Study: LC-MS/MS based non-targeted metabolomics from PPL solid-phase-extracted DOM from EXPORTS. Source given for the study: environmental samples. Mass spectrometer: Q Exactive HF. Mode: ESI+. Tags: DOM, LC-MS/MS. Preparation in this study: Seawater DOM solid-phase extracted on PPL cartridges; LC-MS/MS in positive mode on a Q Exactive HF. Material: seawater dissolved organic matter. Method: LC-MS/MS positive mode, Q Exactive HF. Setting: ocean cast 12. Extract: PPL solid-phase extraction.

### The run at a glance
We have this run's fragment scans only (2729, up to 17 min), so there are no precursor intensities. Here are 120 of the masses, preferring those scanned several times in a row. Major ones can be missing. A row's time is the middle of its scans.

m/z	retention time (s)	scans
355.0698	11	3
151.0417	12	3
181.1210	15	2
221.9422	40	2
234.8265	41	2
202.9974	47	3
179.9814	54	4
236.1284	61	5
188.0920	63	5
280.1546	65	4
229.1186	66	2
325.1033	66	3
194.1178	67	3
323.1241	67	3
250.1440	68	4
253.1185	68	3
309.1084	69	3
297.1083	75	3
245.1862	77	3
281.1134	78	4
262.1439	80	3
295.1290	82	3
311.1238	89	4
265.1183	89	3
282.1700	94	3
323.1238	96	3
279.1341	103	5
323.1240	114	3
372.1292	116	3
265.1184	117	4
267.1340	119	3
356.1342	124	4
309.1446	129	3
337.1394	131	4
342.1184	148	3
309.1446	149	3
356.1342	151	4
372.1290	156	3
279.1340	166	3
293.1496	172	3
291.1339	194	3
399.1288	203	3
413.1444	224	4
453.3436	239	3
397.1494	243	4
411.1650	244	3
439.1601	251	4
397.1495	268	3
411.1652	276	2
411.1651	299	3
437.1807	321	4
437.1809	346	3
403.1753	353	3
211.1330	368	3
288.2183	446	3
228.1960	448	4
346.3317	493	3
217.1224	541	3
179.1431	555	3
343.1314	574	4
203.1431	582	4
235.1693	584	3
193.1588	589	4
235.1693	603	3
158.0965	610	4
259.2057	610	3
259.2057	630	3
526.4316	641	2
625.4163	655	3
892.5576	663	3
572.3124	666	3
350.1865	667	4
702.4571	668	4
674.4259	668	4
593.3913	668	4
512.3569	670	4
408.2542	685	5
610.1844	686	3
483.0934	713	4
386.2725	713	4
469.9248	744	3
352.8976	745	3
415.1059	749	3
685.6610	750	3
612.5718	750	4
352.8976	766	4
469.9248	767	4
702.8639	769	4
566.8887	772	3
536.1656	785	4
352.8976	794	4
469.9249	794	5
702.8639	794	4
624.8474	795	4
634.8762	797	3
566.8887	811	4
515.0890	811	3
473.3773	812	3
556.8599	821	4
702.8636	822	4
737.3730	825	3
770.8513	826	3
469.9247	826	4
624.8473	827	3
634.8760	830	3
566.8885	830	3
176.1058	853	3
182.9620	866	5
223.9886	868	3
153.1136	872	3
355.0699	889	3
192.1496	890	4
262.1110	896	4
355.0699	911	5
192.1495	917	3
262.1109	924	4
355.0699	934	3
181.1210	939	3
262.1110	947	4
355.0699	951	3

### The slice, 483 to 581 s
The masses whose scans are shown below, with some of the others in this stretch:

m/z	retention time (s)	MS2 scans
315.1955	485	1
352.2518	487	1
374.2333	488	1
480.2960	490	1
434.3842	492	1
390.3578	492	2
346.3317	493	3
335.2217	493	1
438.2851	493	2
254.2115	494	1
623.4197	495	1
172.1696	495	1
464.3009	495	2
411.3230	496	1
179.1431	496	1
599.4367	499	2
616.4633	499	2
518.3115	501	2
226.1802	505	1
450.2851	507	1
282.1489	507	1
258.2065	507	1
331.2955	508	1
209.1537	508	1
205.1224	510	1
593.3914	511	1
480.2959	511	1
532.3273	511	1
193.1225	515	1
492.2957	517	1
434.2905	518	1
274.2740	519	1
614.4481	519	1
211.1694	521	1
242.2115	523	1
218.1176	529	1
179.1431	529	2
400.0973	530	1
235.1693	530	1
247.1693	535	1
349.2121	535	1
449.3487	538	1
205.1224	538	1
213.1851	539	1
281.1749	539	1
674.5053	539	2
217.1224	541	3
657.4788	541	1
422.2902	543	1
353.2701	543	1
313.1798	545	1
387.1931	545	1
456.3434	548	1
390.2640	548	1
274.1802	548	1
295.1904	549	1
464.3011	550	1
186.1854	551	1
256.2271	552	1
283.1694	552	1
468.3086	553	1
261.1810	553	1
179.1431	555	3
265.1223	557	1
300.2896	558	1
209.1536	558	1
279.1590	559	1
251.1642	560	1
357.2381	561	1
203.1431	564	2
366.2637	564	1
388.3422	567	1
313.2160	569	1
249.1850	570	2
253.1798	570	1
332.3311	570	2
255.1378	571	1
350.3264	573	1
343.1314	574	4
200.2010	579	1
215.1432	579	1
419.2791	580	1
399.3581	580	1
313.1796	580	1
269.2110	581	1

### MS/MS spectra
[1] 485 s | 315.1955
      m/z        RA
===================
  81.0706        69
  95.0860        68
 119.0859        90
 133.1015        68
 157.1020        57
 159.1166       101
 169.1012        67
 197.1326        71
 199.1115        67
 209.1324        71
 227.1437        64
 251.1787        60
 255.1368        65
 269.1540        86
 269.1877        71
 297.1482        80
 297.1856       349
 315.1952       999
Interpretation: Ion formula C20H27O3+; adduct and structure open. (p = 1.00).
Assigned peaks: 81.0706 C6H9+ | 95.0860 C7H11+ | 119.0859 C9H11+ | 133.1015 C10H13+ | 157.1020 C12H13+ | 159.1166 C12H15+ | 169.1012 C13H13+ | 197.1326 C15H17+ | 199.1115 C14H15O+ | 209.1324 C16H17+ | 227.1437 C16H19O+ | 269.1540 C18H21O2+ | 297.1856 C20H25O2+ | 315.1952 precursor

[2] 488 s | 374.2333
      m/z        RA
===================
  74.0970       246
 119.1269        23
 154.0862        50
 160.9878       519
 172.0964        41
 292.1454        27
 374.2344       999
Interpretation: Tentatively dodecyl-(2-hydroxy-3-sulfopropyl)-dimethylazanium, CCCCCCCCCCCC[N+](C)(C)CC(O)CS(=O)(=O)[O-] or a related isomer (C17H37NO4S, [M+Na]+). (p = 0.67).
Assigned peaks: 74.0970 C4H12N+ | 154.0862 C8H12NO2+ | 160.9878 C3H6NaO4S+ | 374.2344 precursor

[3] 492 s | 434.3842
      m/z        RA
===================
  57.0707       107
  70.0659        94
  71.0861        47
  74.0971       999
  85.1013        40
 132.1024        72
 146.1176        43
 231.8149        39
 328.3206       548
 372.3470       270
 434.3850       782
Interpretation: Low-mass fragments fit 132.1024 C6H14NO2+, 74.0971 C4H12N+. Formula: undetermined. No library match.

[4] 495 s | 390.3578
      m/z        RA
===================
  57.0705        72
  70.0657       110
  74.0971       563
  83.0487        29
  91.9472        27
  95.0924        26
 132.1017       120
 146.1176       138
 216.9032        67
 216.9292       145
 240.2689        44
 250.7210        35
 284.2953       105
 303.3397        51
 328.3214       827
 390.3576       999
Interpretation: Likely CCCCCCCCCCCCCCN(CCOCCO)CCOCCO or a close isomer (C22H47NO4, [M+H]+). (p = 0.70).
Assigned peaks: 57.0705 C4H9+ | 70.0657 C4H8N+ | 74.0971 C4H12N+ | 132.1017 C6H14NO2+ | 146.1176 C7H16NO2+ | 240.2689 C16H34N+ | 284.2953 C18H38NO+ | 328.3214 C20H42NO2+ | 390.3576 precursor

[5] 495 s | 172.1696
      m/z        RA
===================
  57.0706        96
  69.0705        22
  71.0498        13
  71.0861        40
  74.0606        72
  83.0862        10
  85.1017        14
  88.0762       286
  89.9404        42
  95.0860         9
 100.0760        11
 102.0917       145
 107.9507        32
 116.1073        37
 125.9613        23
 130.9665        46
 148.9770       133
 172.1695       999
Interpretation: C10H22NO+; most likely C10H21NO as [M+H]+. No structure assigned. (p = 1.00). Likely class: Fatty Acyls.
Assigned peaks: 57.0706 C4H9+ | 69.0705 C5H9+ | 71.0498 C4H7O+ | 71.0861 C5H11+ | 74.0606 C3H8NO+ | 85.1017 C6H13+ | 88.0762 C4H10NO+ | 102.0917 C5H12NO+ | 116.1073 C6H14NO+ | 172.1695 precursor
Chance of each structure for C10H21NO [M+H]+: Decanamide, CCCCCCCCCC(N)=O, p=0.49 | none of these, p=0.51

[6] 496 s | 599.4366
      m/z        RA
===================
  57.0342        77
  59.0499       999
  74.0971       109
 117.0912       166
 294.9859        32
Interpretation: Likely PPG (10), CC(O)COC(C)COC(C)COC(C)COC(C)COC(C)COC(C)COC(C)COC(C)COC(C)CO or a close isomer (C30H62O11, [M+H]+). (p = 0.85). Likely class: Organooxygen compounds.
Assigned peaks: 57.0342 C3H5O+ | 59.0499 C3H7O+ | 117.0912 C6H13O2+
Chance of each structure for C30H62O11 [M+H]+: PPG (10), CC(O)COC(C)COC(C)COC(C)COC(C)COC(C)COC(C)COC(C)COC(C)COC(C)CO, p=0.45 | CC(O)COC(C)COC(C)COC(C)COC(C)COCC(C)OCC(C)OCC(C)OCC(C)OCC(C)O, p=0.11 | none of these, p=0.44

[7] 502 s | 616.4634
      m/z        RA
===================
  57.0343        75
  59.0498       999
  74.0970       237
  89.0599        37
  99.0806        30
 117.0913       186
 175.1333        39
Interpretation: Comes out with scan 6, and together they fit one molecule, C30H62O11, as [M+H]+ there and [M+NH4]+ here. That would make the ion C30H66NO11+.
Assigned peaks: 57.0343 C3H5O+ | 59.0498 C3H7O+ | 117.0913 C6H13O2+

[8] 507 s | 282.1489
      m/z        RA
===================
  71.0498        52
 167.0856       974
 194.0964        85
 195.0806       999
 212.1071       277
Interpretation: C18H20NO2+; most likely C18H19NO2 as [M+H]+. No structure assigned. (p = 0.97).
Assigned peaks: 71.0498 C4H7O+ | 167.0856 C13H11+ | 194.0964 C14H12N+ | 195.0806 C14H11O+ | 212.1071 C14H14NO+
Chance of each structure for C18H19NO2 [M+H]+: CCCC(=O)NC(C(=O)c1ccccc1)c1ccccc1 (in silico), p=0.07 | 2-methyl-N-(2-oxo-1,2-diphenylethyl)propanamide, CC(C)C(=O)NC(C(=O)c1ccccc1)c1ccccc1, p=0.05 | none of these, p=0.88

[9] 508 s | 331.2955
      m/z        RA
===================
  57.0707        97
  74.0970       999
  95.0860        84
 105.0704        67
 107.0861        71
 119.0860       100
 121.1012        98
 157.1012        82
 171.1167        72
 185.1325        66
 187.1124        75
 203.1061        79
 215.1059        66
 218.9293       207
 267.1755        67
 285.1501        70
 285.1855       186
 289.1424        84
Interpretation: Ion formula C18H39N2O3+; adduct and structure open. Another ion of the same compound would help confirm this. (p = 0.91).
Assigned peaks: 57.0707 C4H9+ | 74.0970 C4H12N+ | 95.0860 C7H11+ | 105.0704 C8H9+ | 107.0861 C8H11+ | 119.0860 C9H11+ | 121.1012 C9H13+ | 157.1012 C12H13+ | 171.1167 C13H15+

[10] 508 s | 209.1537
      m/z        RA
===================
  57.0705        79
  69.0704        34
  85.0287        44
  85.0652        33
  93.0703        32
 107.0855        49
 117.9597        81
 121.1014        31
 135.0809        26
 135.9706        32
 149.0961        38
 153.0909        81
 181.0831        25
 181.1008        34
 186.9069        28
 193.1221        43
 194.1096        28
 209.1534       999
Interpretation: Ion formula C13H21O2+; adduct and structure open. (p = 1.00).
Assigned peaks: 57.0705 C4H9+ | 69.0704 C5H9+ | 85.0287 C4H5O2+ | 85.0652 C5H9O+ | 93.0703 C7H9+ | 107.0855 C8H11+ | 121.1014 C9H13+ | 135.0809 C9H11O+ | 149.0961 C10H13O+ | 153.0909 C9H13O2+ | 193.1221 C12H17O2+ | 209.1534 precursor

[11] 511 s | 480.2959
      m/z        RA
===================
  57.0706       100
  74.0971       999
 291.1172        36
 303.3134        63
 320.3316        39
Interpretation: Tentative composition C26H42NO7+. Another ion of the same compound would help confirm this. (p = 0.76).
Assigned peaks: 57.0706 C4H9+ | 74.0971 C4H12N+

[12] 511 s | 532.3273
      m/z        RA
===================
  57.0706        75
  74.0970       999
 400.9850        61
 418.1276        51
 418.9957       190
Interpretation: Low-mass fragments fit 74.0970 C4H12N+. Candidate ion formulas, none certain: C30H46NO7+ 0.30. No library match.

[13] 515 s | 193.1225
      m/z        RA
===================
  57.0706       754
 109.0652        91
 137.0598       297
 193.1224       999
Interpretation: C12H17O2+; most likely C12H16O2 as [M+H]+. No structure assigned. (p = 0.97). Likely class: Benzene and substituted derivatives.
Assigned peaks: 57.0706 C4H9+ | 109.0652 C7H9O+ | 137.0598 C8H9O2+ | 193.1224 precursor
Chance of each structure for C12H16O2 [M+H]+: 3-tert-butyl-4-methoxybenzaldehyde, COc1ccc(C=O)cc1C(C)(C)C, p=0.10 | 5-tert-butyl-2-methoxybenzaldehyde, COc1ccc(C(C)(C)C)cc1C=O, p=0.05 | none of these, p=0.85

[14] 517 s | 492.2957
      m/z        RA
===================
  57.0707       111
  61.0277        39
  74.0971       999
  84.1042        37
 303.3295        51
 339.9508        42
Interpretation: Low-mass fragments fit 74.0971 C4H12N+. Candidate ion formulas, none certain: C27H42NO7+ 0.24. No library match.

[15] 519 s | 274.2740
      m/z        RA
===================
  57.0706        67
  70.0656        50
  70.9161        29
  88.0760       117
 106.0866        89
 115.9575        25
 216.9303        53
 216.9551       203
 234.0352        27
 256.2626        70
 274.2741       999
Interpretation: Ion formula C16H36NO2+; adduct and structure open.

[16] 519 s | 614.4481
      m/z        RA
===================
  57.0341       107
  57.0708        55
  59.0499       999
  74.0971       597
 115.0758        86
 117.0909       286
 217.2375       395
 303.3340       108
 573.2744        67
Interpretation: Tentative composition C30H64NO11+. (p = 0.68). Likely class: Organooxygen compounds.
Assigned peaks: 57.0341 C3H5O+ | 57.0708 C4H9+ | 59.0499 C3H7O+ | 115.0758 C6H11O2+ | 117.0909 C6H13O2+

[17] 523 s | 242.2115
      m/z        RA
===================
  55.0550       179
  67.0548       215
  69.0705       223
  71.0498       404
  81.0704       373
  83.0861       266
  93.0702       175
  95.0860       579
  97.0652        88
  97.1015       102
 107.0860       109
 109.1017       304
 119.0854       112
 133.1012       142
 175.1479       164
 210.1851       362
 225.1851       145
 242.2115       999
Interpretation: C14H28NO2+; most likely C14H27NO2 as [M+H]+. No structure assigned. (p = 0.75).
Assigned peaks: 55.0550 C4H7+ | 67.0548 C5H7+ | 69.0705 C5H9+ | 71.0498 C4H7O+ | 81.0704 C6H9+ | 83.0861 C6H11+ | 93.0702 C7H9+ | 95.0860 C7H11+ | 97.0652 C6H9O+ | 97.1015 C7H13+ | 107.0860 C8H11+ | 109.1017 C8H13+ | 119.0854 C9H11+ | 133.1012 C10H13+ | 175.1479 C13H19+ | 210.1851 C13H24NO+ | 225.1851 C14H25O2+ | 242.2115 precursor
Chance of each structure for C14H27NO2 [M+H]+: methyl (Z)-13-aminotridec-8-enoate, COC(=O)CCCCCCC=CCCCCN, p=0.41 | none of these, p=0.59

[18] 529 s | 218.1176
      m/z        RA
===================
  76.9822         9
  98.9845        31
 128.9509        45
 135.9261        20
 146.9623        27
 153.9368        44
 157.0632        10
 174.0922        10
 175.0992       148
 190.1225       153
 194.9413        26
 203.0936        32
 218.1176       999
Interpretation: Ion formula C13H16NO2+; adduct and structure open. (p = 0.98).
Assigned peaks: 174.0922 C11H12NO+ | 175.0992 C11H13NO+• | 190.1225 C12H16NO+ | 218.1176 precursor
Chance of each structure for C13H15NO2 [M+H]+: 7-methoxy-1,2,4-trimethylindole-3-carbaldehyde, COc1ccc(C)c2c(C=O)c(C)n(C)c12, p=0.06 | 5-methoxy-1,2,7-trimethylindole-3-carbaldehyde, COc1cc(C)c2c(c1)c(C=O)c(C)n2C, p=0.04 | none of these, p=0.90

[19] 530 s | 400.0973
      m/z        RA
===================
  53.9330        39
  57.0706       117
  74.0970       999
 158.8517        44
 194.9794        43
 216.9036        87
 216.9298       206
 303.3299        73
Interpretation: Low-mass fragments fit 74.0970 C4H12N+. Candidate ion formulas, none certain: C16H19FN3O6S+ 0.08. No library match.

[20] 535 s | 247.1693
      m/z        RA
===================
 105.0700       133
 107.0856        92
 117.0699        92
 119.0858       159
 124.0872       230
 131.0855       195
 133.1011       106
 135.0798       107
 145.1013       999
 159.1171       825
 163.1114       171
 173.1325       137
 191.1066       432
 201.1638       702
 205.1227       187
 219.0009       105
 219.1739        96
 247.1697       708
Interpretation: Ion formula C16H23O2+; adduct and structure open. (p = 1.00).
Assigned peaks: 105.0700 C8H9+ | 107.0856 C8H11+ | 117.0699 C9H9+ | 119.0858 C9H11+ | 131.0855 C10H11+ | 133.1011 C10H13+ | 145.1013 C11H13+ | 159.1171 C12H15+ | 163.1114 C11H15O+ | 173.1325 C13H17+ | 191.1066 C12H15O2+ | 201.1638 C15H21+ | 205.1227 C13H17O2+ | 247.1697 precursor

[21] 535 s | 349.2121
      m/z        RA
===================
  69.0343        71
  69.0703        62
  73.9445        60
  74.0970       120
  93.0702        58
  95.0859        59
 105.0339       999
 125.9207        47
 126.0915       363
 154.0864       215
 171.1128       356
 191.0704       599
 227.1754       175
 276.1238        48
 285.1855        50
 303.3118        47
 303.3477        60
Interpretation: C19H29N2O4+; most likely C19H28N2O4 as [M+H]+. No structure assigned. (p = 0.95).
Assigned peaks: 69.0343 C4H5O+ | 69.0703 C5H9+ | 74.0970 C4H12N+ | 93.0702 C7H9+ | 95.0859 C7H11+ | 105.0339 C7H5O+ | 126.0915 C7H12NO+ | 154.0864 C8H12NO2+ | 171.1128 C8H15N2O2+ | 191.0704 C11H11O3+ | 227.1754 C12H23N2O2+ | 276.1238 C15H18NO4+

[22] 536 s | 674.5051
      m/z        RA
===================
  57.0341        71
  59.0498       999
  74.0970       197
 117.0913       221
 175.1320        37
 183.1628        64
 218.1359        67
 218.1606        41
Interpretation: Likely PPG (11), CC(O)COC(C)COC(C)COC(C)COC(C)COC(C)COC(C)COC(C)COC(C)COC(C)COC(C)CO (C33H68O12, [M+NH4]+). (p = 0.87). Likely class: Organooxygen compounds.
Assigned peaks: 57.0341 C3H5O+ | 59.0498 C3H7O+ | 117.0913 C6H13O2+
Chance of each structure for C33H68O12 [M+NH4]+: PPG (11), CC(O)COC(C)COC(C)COC(C)COC(C)COC(C)COC(C)COC(C)COC(C)COC(C)COC(C)CO, p=0.87 | none of these, p=0.13

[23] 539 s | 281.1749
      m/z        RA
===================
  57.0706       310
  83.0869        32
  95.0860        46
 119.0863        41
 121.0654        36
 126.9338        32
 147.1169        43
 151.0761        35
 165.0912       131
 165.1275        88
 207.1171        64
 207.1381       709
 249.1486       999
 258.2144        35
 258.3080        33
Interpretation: Ion formula C16H25O4+; adduct and structure open. (p = 1.00).
Assigned peaks: 57.0706 C4H9+ | 95.0860 C7H11+ | 119.0863 C9H11+ | 147.1169 C11H15+ | 165.0912 C10H13O2+ | 165.1275 C11H17O+ | 207.1381 C13H19O2+ | 249.1486 C15H21O3+

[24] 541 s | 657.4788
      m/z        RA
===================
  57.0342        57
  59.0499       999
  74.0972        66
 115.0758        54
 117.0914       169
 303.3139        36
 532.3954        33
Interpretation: Comes out with scan 22, and the two masses fit one molecule, C33H68O12, as [M+NH4]+ there and [M+H]+ here. PPG (11), CC(O)COC(C)COC(C)COC(C)COC(C)COC(C)COC(C)COC(C)COC(C)COC(C)COC(C)CO; C33H68O12, [M+H]+. No standard was run. (p = 0.96). Likely class: Organooxygen compounds.
Assigned peaks: 57.0342 C3H5O+ | 59.0499 C3H7O+ | 115.0758 C6H11O2+ | 117.0914 C6H13O2+
Chance of each structure for C33H68O12 [M+H]+: PPG (11), CC(O)COC(C)COC(C)COC(C)COC(C)COC(C)COC(C)COC(C)COC(C)COC(C)COC(C)CO, p=0.96 | none of these, p=0.04

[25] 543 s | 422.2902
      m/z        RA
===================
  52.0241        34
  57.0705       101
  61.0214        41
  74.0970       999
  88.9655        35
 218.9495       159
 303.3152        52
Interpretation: Tentative composition C24H40NO5+. A better scan would help confirm this. (p = 0.81).
Assigned peaks: 57.0705 C4H9+ | 74.0970 C4H12N+

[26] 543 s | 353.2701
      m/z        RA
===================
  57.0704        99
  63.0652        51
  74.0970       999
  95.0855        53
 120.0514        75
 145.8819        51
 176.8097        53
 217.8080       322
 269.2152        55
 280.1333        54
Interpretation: Low-mass fragments fit 95.0855 C7H11+, 74.0970 C4H12N+, 57.0704 C4H9+. Formula: undetermined. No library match.

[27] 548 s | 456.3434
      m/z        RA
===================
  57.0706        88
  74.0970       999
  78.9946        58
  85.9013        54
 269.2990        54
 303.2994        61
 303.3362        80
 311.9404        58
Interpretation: Low-mass fragments fit 74.0970 C4H12N+. Candidate ion formulas, none certain: C24H46N3O5+ 0.12. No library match.

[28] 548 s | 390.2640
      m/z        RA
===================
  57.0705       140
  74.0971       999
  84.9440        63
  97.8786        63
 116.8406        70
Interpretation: Ion formula C23H36NO4+; adduct and structure open. (p = 0.91).
Assigned peaks: 57.0705 C4H9+ | 74.0971 C4H12N+

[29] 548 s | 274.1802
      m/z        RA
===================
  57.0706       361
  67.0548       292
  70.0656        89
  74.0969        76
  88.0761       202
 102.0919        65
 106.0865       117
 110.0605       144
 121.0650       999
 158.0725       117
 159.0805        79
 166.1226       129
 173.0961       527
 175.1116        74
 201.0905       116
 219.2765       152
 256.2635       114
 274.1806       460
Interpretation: C17H24NO2+; most likely C17H23NO2 as [M+H]+. No structure assigned. (p = 0.76). Likely class: Phenol ethers.
Assigned peaks: 57.0706 C4H9+ | 67.0548 C5H7+ | 70.0656 C4H8N+ | 74.0969 C4H12N+ | 88.0761 C4H10NO+ | 102.0919 C5H12NO+ | 106.0865 C4H12NO2+ | 110.0605 C6H8NO+ | 121.0650 C8H9O+ | 158.0725 C11H10O+• | 159.0805 C11H11O+ | 166.1226 C10H16NO+ | 173.0961 C12H13O+ | 175.1116 C12H15O+ | 274.1806 precursor
Chance of each structure for C17H23NO2 [M+H]+: 6-(4-methoxyphenyl)-N-(2-methylpropyl)hexa-3,5-dienamide, COc1ccc(C=CC=CCC(=O)NCC(C)C)cc1, p=0.39 | none of these, p=0.61

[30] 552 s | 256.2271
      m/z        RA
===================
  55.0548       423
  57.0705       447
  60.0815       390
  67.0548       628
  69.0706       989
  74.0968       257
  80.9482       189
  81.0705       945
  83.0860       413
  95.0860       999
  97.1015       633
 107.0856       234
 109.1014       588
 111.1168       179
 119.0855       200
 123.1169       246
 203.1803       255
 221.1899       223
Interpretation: Ion formula C15H30NO2+; adduct and structure open. (p = 1.00).
Assigned peaks: 55.0548 C4H7+ | 57.0705 C4H9+ | 67.0548 C5H7+ | 69.0706 C5H9+ | 81.0705 C6H9+ | 83.0860 C6H11+ | 95.0860 C7H11+ | 97.1015 C7H13+ | 107.0856 C8H11+ | 109.1014 C8H13+ | 111.1168 C8H15+ | 119.0855 C9H11+ | 123.1169 C9H15+ | 203.1803 C15H23+ | 221.1899 C15H25O+

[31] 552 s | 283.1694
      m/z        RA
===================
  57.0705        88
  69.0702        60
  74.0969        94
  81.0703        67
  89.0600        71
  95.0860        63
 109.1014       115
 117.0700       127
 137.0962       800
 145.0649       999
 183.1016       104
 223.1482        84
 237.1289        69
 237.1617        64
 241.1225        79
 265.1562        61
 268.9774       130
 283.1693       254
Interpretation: Ion formula C19H23O2+; adduct and structure open. (p = 1.00).
Assigned peaks: 57.0705 C4H9+ | 69.0702 C5H9+ | 81.0703 C6H9+ | 95.0860 C7H11+ | 109.1014 C8H13+ | 117.0700 C9H9+ | 137.0962 C9H13O+ | 145.0649 C10H9O+ | 223.1482 C17H19+ | 237.1289 C17H17O+ | 241.1225 C16H17O2+ | 283.1693 precursor

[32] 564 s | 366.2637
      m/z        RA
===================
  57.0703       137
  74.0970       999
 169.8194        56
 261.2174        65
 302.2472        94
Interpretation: C21H36NO4+; most likely C21H35NO4 as [M+H]+. No structure assigned. (p = 0.71).
Assigned peaks: 57.0703 C4H9+ | 74.0970 C4H12N+

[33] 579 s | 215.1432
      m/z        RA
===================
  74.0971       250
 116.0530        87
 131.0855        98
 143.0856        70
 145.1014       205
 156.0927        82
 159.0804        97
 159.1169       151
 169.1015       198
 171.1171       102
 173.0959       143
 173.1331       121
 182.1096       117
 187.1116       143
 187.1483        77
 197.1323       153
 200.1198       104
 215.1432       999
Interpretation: Ion formula C15H19O+; adduct and structure open. (p = 1.00).
Assigned peaks: 131.0855 C10H11+ | 143.0856 C11H11+ | 145.1014 C11H13+ | 159.0804 C11H11O+ | 159.1169 C12H15+ | 169.1015 C13H13+ | 171.1171 C13H15+ | 173.0959 C12H13O+ | 173.1331 C13H17+ | 182.1096 C14H14+• | 187.1116 C13H15O+ | 187.1483 C14H19+ | 197.1323 C15H17+ | 200.1198 C14H16O+• | 215.1432 precursor

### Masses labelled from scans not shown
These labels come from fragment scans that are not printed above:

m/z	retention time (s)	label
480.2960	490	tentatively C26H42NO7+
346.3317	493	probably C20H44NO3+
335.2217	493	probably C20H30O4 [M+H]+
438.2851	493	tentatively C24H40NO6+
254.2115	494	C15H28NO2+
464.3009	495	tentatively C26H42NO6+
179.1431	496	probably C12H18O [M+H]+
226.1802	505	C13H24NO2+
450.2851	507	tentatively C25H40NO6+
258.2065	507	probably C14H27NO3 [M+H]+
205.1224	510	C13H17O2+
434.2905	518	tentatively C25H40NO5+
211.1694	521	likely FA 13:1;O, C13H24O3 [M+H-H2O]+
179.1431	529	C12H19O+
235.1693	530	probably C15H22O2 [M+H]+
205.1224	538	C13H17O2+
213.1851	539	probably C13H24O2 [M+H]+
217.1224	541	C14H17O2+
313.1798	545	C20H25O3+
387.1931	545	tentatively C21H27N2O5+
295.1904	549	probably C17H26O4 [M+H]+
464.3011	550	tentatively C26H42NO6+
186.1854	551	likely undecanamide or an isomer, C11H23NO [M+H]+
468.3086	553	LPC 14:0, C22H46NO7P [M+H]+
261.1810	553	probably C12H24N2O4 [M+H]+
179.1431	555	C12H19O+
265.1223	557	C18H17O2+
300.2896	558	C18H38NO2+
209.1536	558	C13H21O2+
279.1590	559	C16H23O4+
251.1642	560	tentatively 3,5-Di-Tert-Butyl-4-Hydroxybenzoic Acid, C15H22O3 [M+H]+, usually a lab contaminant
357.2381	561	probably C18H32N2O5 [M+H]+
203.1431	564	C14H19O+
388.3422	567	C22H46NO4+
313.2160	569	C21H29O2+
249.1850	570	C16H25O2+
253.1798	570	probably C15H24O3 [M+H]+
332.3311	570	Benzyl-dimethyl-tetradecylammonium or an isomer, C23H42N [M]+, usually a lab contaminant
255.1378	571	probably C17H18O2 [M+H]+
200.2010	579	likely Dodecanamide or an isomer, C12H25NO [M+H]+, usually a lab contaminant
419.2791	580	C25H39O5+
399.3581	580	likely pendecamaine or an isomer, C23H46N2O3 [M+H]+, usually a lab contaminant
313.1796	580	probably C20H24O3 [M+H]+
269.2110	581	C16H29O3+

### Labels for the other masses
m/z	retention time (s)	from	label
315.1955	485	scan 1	C20H27O3+
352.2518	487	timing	probably [M+H]+ of the molecule that gives 374.2333 (C17H37NO4S), usually a lab contaminant
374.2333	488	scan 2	tentatively dodecyl-(2-hydroxy-3-sulfopropyl)-dimethylazanium or an isomer, C17H37NO4S [M+Na]+, usually a lab contaminant
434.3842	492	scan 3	unknown
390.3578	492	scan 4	likely CCCCCCCCCCCCCCN(CCOCCO)CCOCCO or an isomer, C22H47NO4 [M+H]+, usually a lab contaminant
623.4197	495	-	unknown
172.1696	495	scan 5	probably C10H21NO [M+H]+
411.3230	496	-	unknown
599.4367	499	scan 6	likely PPG (10) or an isomer, C30H62O11 [M+H]+, usually a lab contaminant
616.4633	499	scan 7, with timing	probably [M+NH4]+ of the molecule that gives 599.4367 (likely PPG (10) or an isomer), usually a lab contaminant
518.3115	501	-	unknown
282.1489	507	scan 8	probably C18H19NO2 [M+H]+
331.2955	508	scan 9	probably C18H39N2O3+
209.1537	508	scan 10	C13H21O2+
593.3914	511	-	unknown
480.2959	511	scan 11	tentatively C26H42NO7+
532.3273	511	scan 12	unknown
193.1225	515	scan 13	probably C12H16O2 [M+H]+
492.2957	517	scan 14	unknown
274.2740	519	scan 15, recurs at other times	probably C16H36NO2+ (perhaps background, or a peak's tail)
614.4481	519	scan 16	tentatively C30H64NO11+
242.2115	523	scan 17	probably C14H27NO2 [M+H]+
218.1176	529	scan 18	C13H16NO2+
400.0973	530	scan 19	unknown
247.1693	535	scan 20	C16H23O2+
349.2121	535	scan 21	probably C19H28N2O4 [M+H]+
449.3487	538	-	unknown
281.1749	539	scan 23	C16H25O4+
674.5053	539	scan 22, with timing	probably [M+NH4]+ of the molecule that gives 657.4788 (PPG (11)), usually a lab contaminant
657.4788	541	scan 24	PPG (11), C33H68O12 [M+H]+, usually a lab contaminant
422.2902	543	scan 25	tentatively C24H40NO5+
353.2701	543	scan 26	unknown
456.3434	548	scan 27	unknown
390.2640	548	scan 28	C23H36NO4+
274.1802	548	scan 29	probably C17H23NO2 [M+H]+
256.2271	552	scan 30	C15H30NO2+
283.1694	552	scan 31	C19H23O2+
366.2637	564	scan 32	probably C21H35NO4 [M+H]+
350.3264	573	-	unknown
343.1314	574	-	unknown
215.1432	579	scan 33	C15H19O+

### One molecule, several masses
- At 488 s, 2 masses probably come from one molecule, tentatively dodecyl-(2-hydroxy-3-sulfopropyl)-dimethylazanium or an isomer (C17H37NO4S), usually a lab contaminant: 374.2333 [M+Na]+ and 352.2518 [M+H]+.
- At 499 s, 2 masses probably come from one molecule, likely PPG (10) or an isomer (C30H62O11), usually a lab contaminant: 599.4367 [M+H]+ and 616.4633 [M+NH4]+.
- At 541 s, 2 masses probably come from one molecule, PPG (11) (C33H68O12), usually a lab contaminant: 657.4788 [M+H]+ and 674.5053 [M+NH4]+.